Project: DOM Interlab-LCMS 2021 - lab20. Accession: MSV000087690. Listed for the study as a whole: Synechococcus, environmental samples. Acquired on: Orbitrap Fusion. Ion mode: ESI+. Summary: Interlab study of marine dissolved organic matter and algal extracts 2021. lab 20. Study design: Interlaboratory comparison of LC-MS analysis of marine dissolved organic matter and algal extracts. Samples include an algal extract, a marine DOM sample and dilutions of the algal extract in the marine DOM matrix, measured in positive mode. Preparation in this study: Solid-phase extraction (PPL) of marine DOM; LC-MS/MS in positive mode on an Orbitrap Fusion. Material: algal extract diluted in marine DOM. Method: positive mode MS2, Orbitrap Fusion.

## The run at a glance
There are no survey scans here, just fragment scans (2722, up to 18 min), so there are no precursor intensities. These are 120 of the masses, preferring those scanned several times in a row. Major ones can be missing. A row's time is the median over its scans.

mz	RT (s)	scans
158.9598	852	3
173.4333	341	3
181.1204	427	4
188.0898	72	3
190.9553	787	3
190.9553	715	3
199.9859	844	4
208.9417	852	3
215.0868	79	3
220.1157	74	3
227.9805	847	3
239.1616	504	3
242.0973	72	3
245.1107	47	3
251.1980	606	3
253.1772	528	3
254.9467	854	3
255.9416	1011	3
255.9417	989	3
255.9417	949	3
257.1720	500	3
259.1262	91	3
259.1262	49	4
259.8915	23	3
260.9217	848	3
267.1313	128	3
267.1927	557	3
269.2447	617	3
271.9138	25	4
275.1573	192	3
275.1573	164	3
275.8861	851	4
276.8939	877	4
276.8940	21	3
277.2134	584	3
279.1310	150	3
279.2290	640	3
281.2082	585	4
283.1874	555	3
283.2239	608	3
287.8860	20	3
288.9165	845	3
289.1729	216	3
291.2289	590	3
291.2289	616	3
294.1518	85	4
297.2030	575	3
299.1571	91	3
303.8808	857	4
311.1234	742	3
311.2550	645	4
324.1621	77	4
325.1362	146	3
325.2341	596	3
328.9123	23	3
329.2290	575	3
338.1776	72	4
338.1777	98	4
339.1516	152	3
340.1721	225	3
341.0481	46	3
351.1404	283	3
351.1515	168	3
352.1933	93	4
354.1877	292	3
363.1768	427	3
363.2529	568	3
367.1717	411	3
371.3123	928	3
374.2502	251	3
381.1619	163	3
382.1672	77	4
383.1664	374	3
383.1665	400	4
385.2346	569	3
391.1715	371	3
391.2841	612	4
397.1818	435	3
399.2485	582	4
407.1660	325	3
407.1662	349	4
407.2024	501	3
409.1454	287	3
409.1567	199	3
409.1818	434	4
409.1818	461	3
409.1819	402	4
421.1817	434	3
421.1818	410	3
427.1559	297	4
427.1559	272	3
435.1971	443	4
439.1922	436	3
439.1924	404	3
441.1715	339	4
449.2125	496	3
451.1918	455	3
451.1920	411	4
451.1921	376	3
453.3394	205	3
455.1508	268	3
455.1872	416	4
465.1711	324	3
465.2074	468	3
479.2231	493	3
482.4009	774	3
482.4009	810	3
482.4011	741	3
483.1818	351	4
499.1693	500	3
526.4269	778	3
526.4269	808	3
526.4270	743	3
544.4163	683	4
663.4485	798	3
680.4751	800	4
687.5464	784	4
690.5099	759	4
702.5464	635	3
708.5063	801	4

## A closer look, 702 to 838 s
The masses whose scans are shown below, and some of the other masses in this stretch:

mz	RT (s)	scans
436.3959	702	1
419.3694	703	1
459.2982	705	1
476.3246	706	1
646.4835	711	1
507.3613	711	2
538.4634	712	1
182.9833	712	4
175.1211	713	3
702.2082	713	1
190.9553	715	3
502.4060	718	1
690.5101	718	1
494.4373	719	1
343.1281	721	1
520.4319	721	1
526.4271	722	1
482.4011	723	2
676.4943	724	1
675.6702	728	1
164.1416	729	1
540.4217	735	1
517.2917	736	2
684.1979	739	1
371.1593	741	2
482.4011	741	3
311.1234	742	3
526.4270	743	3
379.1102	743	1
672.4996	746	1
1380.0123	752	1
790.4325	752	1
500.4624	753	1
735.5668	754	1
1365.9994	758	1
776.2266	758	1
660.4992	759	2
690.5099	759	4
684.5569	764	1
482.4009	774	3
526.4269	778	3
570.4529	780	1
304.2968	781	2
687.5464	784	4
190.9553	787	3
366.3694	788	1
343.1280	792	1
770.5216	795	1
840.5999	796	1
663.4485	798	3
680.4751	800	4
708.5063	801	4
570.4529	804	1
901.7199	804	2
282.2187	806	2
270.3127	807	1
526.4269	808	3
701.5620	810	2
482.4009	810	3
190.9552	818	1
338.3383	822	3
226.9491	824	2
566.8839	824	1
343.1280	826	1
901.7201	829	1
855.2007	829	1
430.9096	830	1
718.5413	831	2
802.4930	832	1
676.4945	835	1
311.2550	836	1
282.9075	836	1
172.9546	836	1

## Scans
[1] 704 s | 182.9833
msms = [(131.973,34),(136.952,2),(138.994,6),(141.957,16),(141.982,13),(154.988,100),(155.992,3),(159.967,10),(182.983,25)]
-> Reads as inorganic or metal-containing ion. Confidence 0.80.

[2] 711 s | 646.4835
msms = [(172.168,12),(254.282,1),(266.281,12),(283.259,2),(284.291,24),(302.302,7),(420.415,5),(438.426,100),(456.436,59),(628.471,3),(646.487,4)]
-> Formula candidates: C35H68NO9+, score 0.83. Top candidate: [M+H]+ of C35H67NO9. Assuming C35H68NO9+: fragment formulas: 456.436 C28H58NO3+, 438.426 C28H56NO2+, 420.415 C28H54NO+, 302.302 C18H40NO2+, 284.291 C18H38NO+, 266.281 C18H36N+, 172.168 C10H22NO+. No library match.

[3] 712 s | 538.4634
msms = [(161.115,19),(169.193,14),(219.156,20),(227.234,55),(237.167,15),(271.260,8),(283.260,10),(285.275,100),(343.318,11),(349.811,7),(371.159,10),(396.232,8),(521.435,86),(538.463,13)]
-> Neutral losses: NH3 to 521.435. By mass alone: 169.193 C12H25+, 161.115 C8H17O3+. Formula: undetermined. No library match.

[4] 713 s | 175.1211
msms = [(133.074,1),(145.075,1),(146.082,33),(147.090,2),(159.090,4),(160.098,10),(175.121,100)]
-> C11H15N2+; most likely C11H14N2 as [M+H]+. No structure assigned. Confidence 0.91.
Candidates, with the chance of each: 6-methyl-2-propyl-1H-benzimidazole, CCCc1nc2ccc(C)cc2[nH]1 as [M+H]+ 0.19; 1-ethyl-2,3-dimethylbenzimidazol-3-ium, CCn1c(C)[n+](C)c2ccccc21 as [M]+ 0.03; not listed 0.78
Peaks: 146.082 C9H10N2+•; 147.090 C9H11N2+ (loss of C2H4); 159.090 C10H11N2+ (loss of CH4); 160.098 C10H12N2+•; 175.121 C11H15N2+ (precursor)

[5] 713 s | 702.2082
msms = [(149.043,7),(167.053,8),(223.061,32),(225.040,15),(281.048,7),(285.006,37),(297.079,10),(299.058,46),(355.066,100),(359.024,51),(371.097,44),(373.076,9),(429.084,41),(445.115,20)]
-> Reads as siloxane background ion. Confidence 0.95.

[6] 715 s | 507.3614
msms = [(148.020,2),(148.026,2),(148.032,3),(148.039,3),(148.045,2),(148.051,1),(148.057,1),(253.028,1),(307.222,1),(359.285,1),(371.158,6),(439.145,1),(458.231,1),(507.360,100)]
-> Ion formula probably C28H52NaO6+. Another ion of the same compound would help confirm this.

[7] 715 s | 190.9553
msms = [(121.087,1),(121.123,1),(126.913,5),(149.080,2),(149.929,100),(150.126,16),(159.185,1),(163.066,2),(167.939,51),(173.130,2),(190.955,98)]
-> Reads as inorganic or metal-containing ion. Confidence 0.80.

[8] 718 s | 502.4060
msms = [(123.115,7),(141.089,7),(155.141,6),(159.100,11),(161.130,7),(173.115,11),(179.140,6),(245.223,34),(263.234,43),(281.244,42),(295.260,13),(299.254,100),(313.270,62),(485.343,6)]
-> Ion formula probably C28H56NO6+. Confidence 0.56.
Peaks: 123.115 C9H15+; 141.089 C8H13O2+; 155.141 C10H19O+; 159.100 C8H15O3+; 161.130 C12H17+; 173.115 C9H17O3+; 179.140 C12H19O+; 245.223 C18H29+; 263.234 C18H31O+; 281.244 C18H33O2+; 295.260 C19H35O2+; 299.254 C18H35O3+; 313.270 C19H37O3+

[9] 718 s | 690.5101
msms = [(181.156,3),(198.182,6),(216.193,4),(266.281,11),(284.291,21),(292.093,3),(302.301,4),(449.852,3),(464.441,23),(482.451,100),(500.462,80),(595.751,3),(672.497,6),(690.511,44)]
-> Likely the lipid HexCer 31:1;O4 (C37H71NO10, [M+H]+). Confidence 0.76.
Peaks: 198.182 C12H24NO+; 216.193 C12H26NO2+; 266.281 C18H36N+; 284.291 C18H38NO+; 464.441 C30H58NO2+; 482.451 C30H60NO3+; 500.462 C30H62NO4+; 672.497 C37H70NO9+ (loss of H2O); 690.511 C37H72NO10+ (precursor)

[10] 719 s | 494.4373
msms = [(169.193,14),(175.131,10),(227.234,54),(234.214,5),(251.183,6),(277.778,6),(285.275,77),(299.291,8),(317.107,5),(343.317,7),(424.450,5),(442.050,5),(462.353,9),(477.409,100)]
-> Neutral losses: NH3 to 477.409. By mass alone: 169.193 C12H25+. Formula: undetermined. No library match.

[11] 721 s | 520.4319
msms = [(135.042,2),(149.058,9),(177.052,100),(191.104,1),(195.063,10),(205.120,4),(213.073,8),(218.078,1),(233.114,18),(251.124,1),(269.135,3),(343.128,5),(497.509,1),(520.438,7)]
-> C32H58NO4+; most likely C32H54O4 as [M+NH4]+. No structure assigned. Confidence 0.94.
Peaks: 149.058 C9H9O2+; 177.052 C10H9O3+; 195.063 C10H11O4+; 205.120 C13H17O2+; 233.114 C14H17O3+

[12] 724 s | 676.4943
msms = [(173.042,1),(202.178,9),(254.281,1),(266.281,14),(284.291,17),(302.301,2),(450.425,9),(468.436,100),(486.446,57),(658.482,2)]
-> Formula candidates: C36H70NO10+, score 0.40. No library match.

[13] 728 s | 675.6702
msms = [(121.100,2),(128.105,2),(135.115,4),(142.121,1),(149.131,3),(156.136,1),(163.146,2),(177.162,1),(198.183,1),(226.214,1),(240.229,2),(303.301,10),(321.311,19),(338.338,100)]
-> Ion formula C44H87N2O2+; adduct and structure open. Confidence 0.98.
Peaks: 303.301 C22H39+; 321.311 C22H41O+; 338.338 C22H44NO+

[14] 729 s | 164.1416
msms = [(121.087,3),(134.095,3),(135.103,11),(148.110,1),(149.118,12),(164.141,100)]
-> C11H18N+; most likely C11H17N as [M+H]+. No structure assigned. Confidence 0.94.
Peaks: 121.087 C8H11N+•; 134.095 C9H12N+ (loss of C2H6); 135.103 C9H13N+•; 148.110 C10H14N+ (loss of CH4); 149.118 C10H15N+•; 164.141 C11H18N+ (precursor)

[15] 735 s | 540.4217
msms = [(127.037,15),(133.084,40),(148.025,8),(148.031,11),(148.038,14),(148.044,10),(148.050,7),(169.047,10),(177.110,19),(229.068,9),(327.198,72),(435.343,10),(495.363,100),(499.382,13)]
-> Neutral losses: C2H7N to 495.363. By mass alone: 133.084 C6H13O3+, 127.037 C6H7O3+. Commonly read as 133.084 (polyethylene glycol unit), though other structures fit. Formula: undetermined. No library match.

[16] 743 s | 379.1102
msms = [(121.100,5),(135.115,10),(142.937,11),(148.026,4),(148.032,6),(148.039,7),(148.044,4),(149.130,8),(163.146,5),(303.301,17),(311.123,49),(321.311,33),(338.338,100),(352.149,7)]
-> By mass alone: 163.146 C12H19+, 149.130 C11H17+, 135.115 C10H15+. Formula: undetermined. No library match.

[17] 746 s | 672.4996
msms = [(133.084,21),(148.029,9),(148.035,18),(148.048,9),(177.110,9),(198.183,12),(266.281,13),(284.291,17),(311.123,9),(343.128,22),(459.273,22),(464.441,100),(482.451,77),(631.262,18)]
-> Ion formula probably C37H70NO9+. Another ion of the same compound would help confirm this. Confidence 0.51.
Peaks: 198.183 C12H24NO+; 266.281 C18H36N+; 284.291 C18H38NO+; 464.441 C30H58NO2+; 482.451 C30H60NO3+

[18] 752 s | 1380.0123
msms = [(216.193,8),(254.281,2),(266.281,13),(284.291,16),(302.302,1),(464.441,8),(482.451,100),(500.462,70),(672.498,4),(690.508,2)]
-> A weak lead: HexCer 31:1;O4, C37H71NO10, [2M+H]+. Another ion of the same compound would help confirm this. Confidence 0.60.
Peaks: 216.193 C12H26NO2+; 266.281 C18H36N+; 284.291 C18H38NO+; 464.441 C30H58NO2+; 482.451 C30H60NO3+; 500.462 C30H62NO4+

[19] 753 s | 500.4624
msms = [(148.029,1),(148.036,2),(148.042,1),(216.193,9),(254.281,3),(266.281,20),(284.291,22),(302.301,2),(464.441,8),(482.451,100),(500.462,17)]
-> Ion formula C30H62NO4+; adduct and structure open. Confidence 1.00.
Peaks: 216.193 C12H26NO2+; 266.281 C18H36N+; 284.291 C18H38NO+; 464.441 C30H58NO2+ (loss of 2 H2O); 482.451 C30H60NO3+ (loss of H2O); 500.462 C30H62NO4+ (precursor)

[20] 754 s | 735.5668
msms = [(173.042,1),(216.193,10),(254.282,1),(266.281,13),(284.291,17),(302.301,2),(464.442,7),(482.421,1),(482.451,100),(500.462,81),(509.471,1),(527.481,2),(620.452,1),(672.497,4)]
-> Formula candidates: C39H79N2O10+, score 0.39. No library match.

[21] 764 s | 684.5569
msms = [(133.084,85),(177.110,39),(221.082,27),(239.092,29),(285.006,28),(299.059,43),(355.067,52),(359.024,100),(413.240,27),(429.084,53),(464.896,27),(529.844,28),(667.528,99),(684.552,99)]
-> Neutral losses: NH3 to 667.528. By mass alone: 133.084 C6H13O3+. Commonly read as 133.084 (polyethylene glycol unit), though other structures fit. Formula: undetermined. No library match.

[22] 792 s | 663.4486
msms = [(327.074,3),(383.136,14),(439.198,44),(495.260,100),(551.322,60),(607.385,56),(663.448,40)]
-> Tris(2,4-di-tert-butylphenyl)phosphate, C42H63O4P, [M+H]+, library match (level 2). SMILES c1(C(C)(C)C)ccc(OP(=O)(Oc2ccc(C(C)(C)C)cc2C(C)(C)C)Oc2ccc(C(C)(C)C)cc2C(C)(C)C)c(C(C)(C)C)c1.
Peaks: 383.136 C22H24O4P+; 439.198 C26H32O4P+; 495.260 C30H40O4P+; 551.322 C34H48O4P+; 663.448 C42H64O4P+ (precursor)

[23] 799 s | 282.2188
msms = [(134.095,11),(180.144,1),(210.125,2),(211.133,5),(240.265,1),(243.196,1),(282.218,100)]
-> C20H28N+; most likely C20H27N as [M+H]+. No structure assigned. Confidence 0.97.
Candidates for C20H27N [M+H]+, with the chance of each: N-phenyl-4-(2,4,4-trimethylpentan-2-yl)aniline, CC(C)(C)CC(C)(C)c1ccc(Nc2ccccc2)cc1 0.34; DBDPA, CC(C)(C)c1ccc(Nc2ccc(C(C)(C)C)cc2)cc1 0.10; 4-(2-methylheptan-2-yl)-N-phenylaniline, CCCCCC(C)(C)c1ccc(Nc2ccccc2)cc1 0.06; not listed 0.50
Peaks: 134.095 C9H12N+; 210.125 C15H16N+ (loss of C5H12); 211.133 C15H17N+•; 282.218 C20H28N+ (precursor)

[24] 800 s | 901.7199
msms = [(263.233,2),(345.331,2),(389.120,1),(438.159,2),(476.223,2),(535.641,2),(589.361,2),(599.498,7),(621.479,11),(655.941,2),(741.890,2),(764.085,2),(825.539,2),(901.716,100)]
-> Ion formula probably C59H97O6+.

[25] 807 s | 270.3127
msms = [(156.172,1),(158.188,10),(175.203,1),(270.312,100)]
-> Ion formula C18H40N+; adduct and structure open. Confidence 1.00. Likely class: Organonitrogen compounds.
Peaks: 156.172 C10H22N+; 158.188 C10H24N+; 270.312 C18H40N+ (precursor)

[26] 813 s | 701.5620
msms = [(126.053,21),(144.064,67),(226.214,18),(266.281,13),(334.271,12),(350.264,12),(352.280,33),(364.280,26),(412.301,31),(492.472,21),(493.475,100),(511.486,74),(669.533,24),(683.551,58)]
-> Neutral losses: H2O to 683.551, CH4O to 669.533. By mass alone: 144.064 C6H10NO3+, 126.053 C6H8NO2+. Formula: undetermined. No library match.

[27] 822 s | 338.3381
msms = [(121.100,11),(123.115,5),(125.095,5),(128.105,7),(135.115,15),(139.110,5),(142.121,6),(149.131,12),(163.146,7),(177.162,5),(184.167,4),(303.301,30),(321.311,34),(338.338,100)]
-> A weak lead: FA 22:1 amide, C22H43NO, [M+H]+. Confidence 0.55.
Peaks: 121.100 C9H13+; 123.115 C9H15+; 125.095 C8H13O+; 128.105 C7H14NO+; 135.115 C10H15+; 139.110 C9H15O+; 142.121 C8H16NO+; 149.131 C11H17+; 163.146 C12H19+; 177.162 C13H21+; 184.167 C11H22NO+; 303.301 C22H39+ (loss of H2O + NH3); 321.311 C22H41O+ (loss of NH3); 338.338 C22H44NO+ (precursor)

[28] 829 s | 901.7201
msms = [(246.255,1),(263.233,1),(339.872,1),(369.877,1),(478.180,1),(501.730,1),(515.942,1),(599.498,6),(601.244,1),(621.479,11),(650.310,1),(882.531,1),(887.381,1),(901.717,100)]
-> Ion formula probably C59H97O6+.
Peaks: 599.498 C39H67O4+; 621.479 C41H65O4+; 901.717 C59H97O6+ (precursor)

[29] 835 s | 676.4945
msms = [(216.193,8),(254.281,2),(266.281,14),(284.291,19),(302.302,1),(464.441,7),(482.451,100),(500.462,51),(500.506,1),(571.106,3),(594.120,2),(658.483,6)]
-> C36H70NO10+; most likely C36H69NO10 as [M+H]+. No structure assigned. Confidence 0.95.
Candidates for C36H69NO10 [M+H]+, with the chance of each: CCCCCCCCCCCCCCCC(O)C(COC1OC(C(=O)O)C(O)C(O)C1O)NC(=O)C(O)CCCCCCCCCC (in silico) 0.19; not listed 0.81
Peaks: 216.193 C12H26NO2+; 266.281 C18H36N+; 284.291 C18H38NO+; 464.441 C30H58NO2+; 482.451 C30H60NO3+; 500.462 C30H62NO4+; 658.483 C36H68NO9+ (loss of H2O)

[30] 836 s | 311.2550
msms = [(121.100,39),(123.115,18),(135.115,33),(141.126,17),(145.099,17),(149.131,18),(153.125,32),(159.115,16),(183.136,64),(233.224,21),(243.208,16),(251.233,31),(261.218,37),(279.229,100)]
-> Likely the lipid FA 18:2;O methyl ester (C19H34O3, [M+H]+). Confidence 0.87.
Peaks: 121.100 C9H13+; 123.115 C9H15+; 135.115 C10H15+; 141.126 C9H17O+; 145.099 C11H13+; 149.131 C11H17+; 153.125 C10H17O+; 159.115 C12H15+; 183.136 C11H19O2+; 233.224 C17H29+ (loss of C2H6O3); 243.208 C18H27+; 251.233 C17H31O+ (loss of C2H4O2); 261.218 C18H29O+; 279.229 C18H31O2+ (loss of CH4O)

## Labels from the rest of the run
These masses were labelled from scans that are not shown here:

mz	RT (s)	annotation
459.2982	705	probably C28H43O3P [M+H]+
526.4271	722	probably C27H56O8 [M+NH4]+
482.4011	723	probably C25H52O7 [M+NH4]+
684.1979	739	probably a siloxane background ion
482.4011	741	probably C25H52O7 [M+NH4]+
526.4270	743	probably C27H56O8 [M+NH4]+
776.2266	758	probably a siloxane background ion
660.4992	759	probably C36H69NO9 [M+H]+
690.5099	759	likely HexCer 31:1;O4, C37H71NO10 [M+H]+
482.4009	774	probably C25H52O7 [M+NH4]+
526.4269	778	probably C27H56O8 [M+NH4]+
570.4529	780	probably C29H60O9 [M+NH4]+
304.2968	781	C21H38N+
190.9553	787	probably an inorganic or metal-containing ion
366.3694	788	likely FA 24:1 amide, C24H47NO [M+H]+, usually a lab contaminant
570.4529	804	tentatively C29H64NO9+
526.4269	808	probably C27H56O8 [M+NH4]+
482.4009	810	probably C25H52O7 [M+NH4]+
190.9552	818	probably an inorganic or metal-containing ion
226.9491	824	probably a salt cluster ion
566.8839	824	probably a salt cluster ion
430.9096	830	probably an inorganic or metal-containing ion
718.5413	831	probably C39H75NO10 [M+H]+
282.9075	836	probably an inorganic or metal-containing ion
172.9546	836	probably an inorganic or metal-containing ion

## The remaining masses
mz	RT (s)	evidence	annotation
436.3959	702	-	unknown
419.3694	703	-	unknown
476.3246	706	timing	probably [M+NH4]+ of the molecule that gives 459.2982 (C28H43O3P)
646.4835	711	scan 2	unknown
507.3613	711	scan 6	tentatively C28H52NaO6+
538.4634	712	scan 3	unknown
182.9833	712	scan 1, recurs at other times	probably an inorganic or metal-containing ion (perhaps background, or a peak's tail)
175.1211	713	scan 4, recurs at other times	probably C11H14N2 [M+H]+ (perhaps background, or a peak's tail)
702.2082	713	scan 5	probably a siloxane background ion
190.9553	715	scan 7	probably an inorganic or metal-containing ion
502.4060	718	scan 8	tentatively C28H56NO6+
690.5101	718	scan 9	likely HexCer 31:1;O4, C37H71NO10 [M+H]+
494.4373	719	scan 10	unknown
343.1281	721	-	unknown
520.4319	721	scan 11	probably C32H54O4 [M+NH4]+
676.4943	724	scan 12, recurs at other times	unknown (perhaps background, or a peak's tail)
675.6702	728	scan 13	C44H87N2O2+
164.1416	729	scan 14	probably C11H17N [M+H]+
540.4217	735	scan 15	unknown
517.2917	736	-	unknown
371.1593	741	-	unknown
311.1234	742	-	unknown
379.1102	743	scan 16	unknown
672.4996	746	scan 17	tentatively C37H70NO9+
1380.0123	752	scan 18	tentatively HexCer 31:1;O4, C37H71NO10 [2M+H]+
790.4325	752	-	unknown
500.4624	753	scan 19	C30H62NO4+
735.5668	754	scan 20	unknown
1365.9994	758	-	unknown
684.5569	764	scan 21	unknown
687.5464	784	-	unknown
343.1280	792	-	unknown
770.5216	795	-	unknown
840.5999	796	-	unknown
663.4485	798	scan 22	putatively Tris(2,4-di-tert-butylphenyl)phosphate, C42H63O4P [M+H]+, usually a lab contaminant
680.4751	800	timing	probably [M+NH4]+ of the molecule that gives 663.4485 (putatively Tris(2,4-di-tert-butylphenyl)phosphate), usually a lab contaminant
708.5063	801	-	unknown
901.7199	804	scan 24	tentatively C59H97O6+
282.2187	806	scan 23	probably C20H27N [M+H]+
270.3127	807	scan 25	C18H40N+
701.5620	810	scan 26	unknown
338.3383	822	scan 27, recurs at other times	tentatively FA 22:1 amide, C22H43NO [M+H]+, usually a lab contaminant (perhaps background, or a peak's tail)
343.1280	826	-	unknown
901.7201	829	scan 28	tentatively C59H97O6+
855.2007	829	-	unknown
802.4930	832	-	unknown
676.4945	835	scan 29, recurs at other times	probably C36H69NO10 [M+H]+ (perhaps background, or a peak's tail)
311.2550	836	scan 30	likely FA 18:2;O methyl ester, C19H34O3 [M+H]+

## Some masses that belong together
- At 705 s, 2 masses probably come from one molecule, C28H43O3P: 459.2982 [M+H]+ and 476.3246 [M+NH4]+.
- At 798 s, 2 masses probably come from one molecule, putatively Tris(2,4-di-tert-butylphenyl)phosphate (C42H63O4P), usually a lab contaminant: 663.4485 [M+H]+ and 680.4751 [M+NH4]+.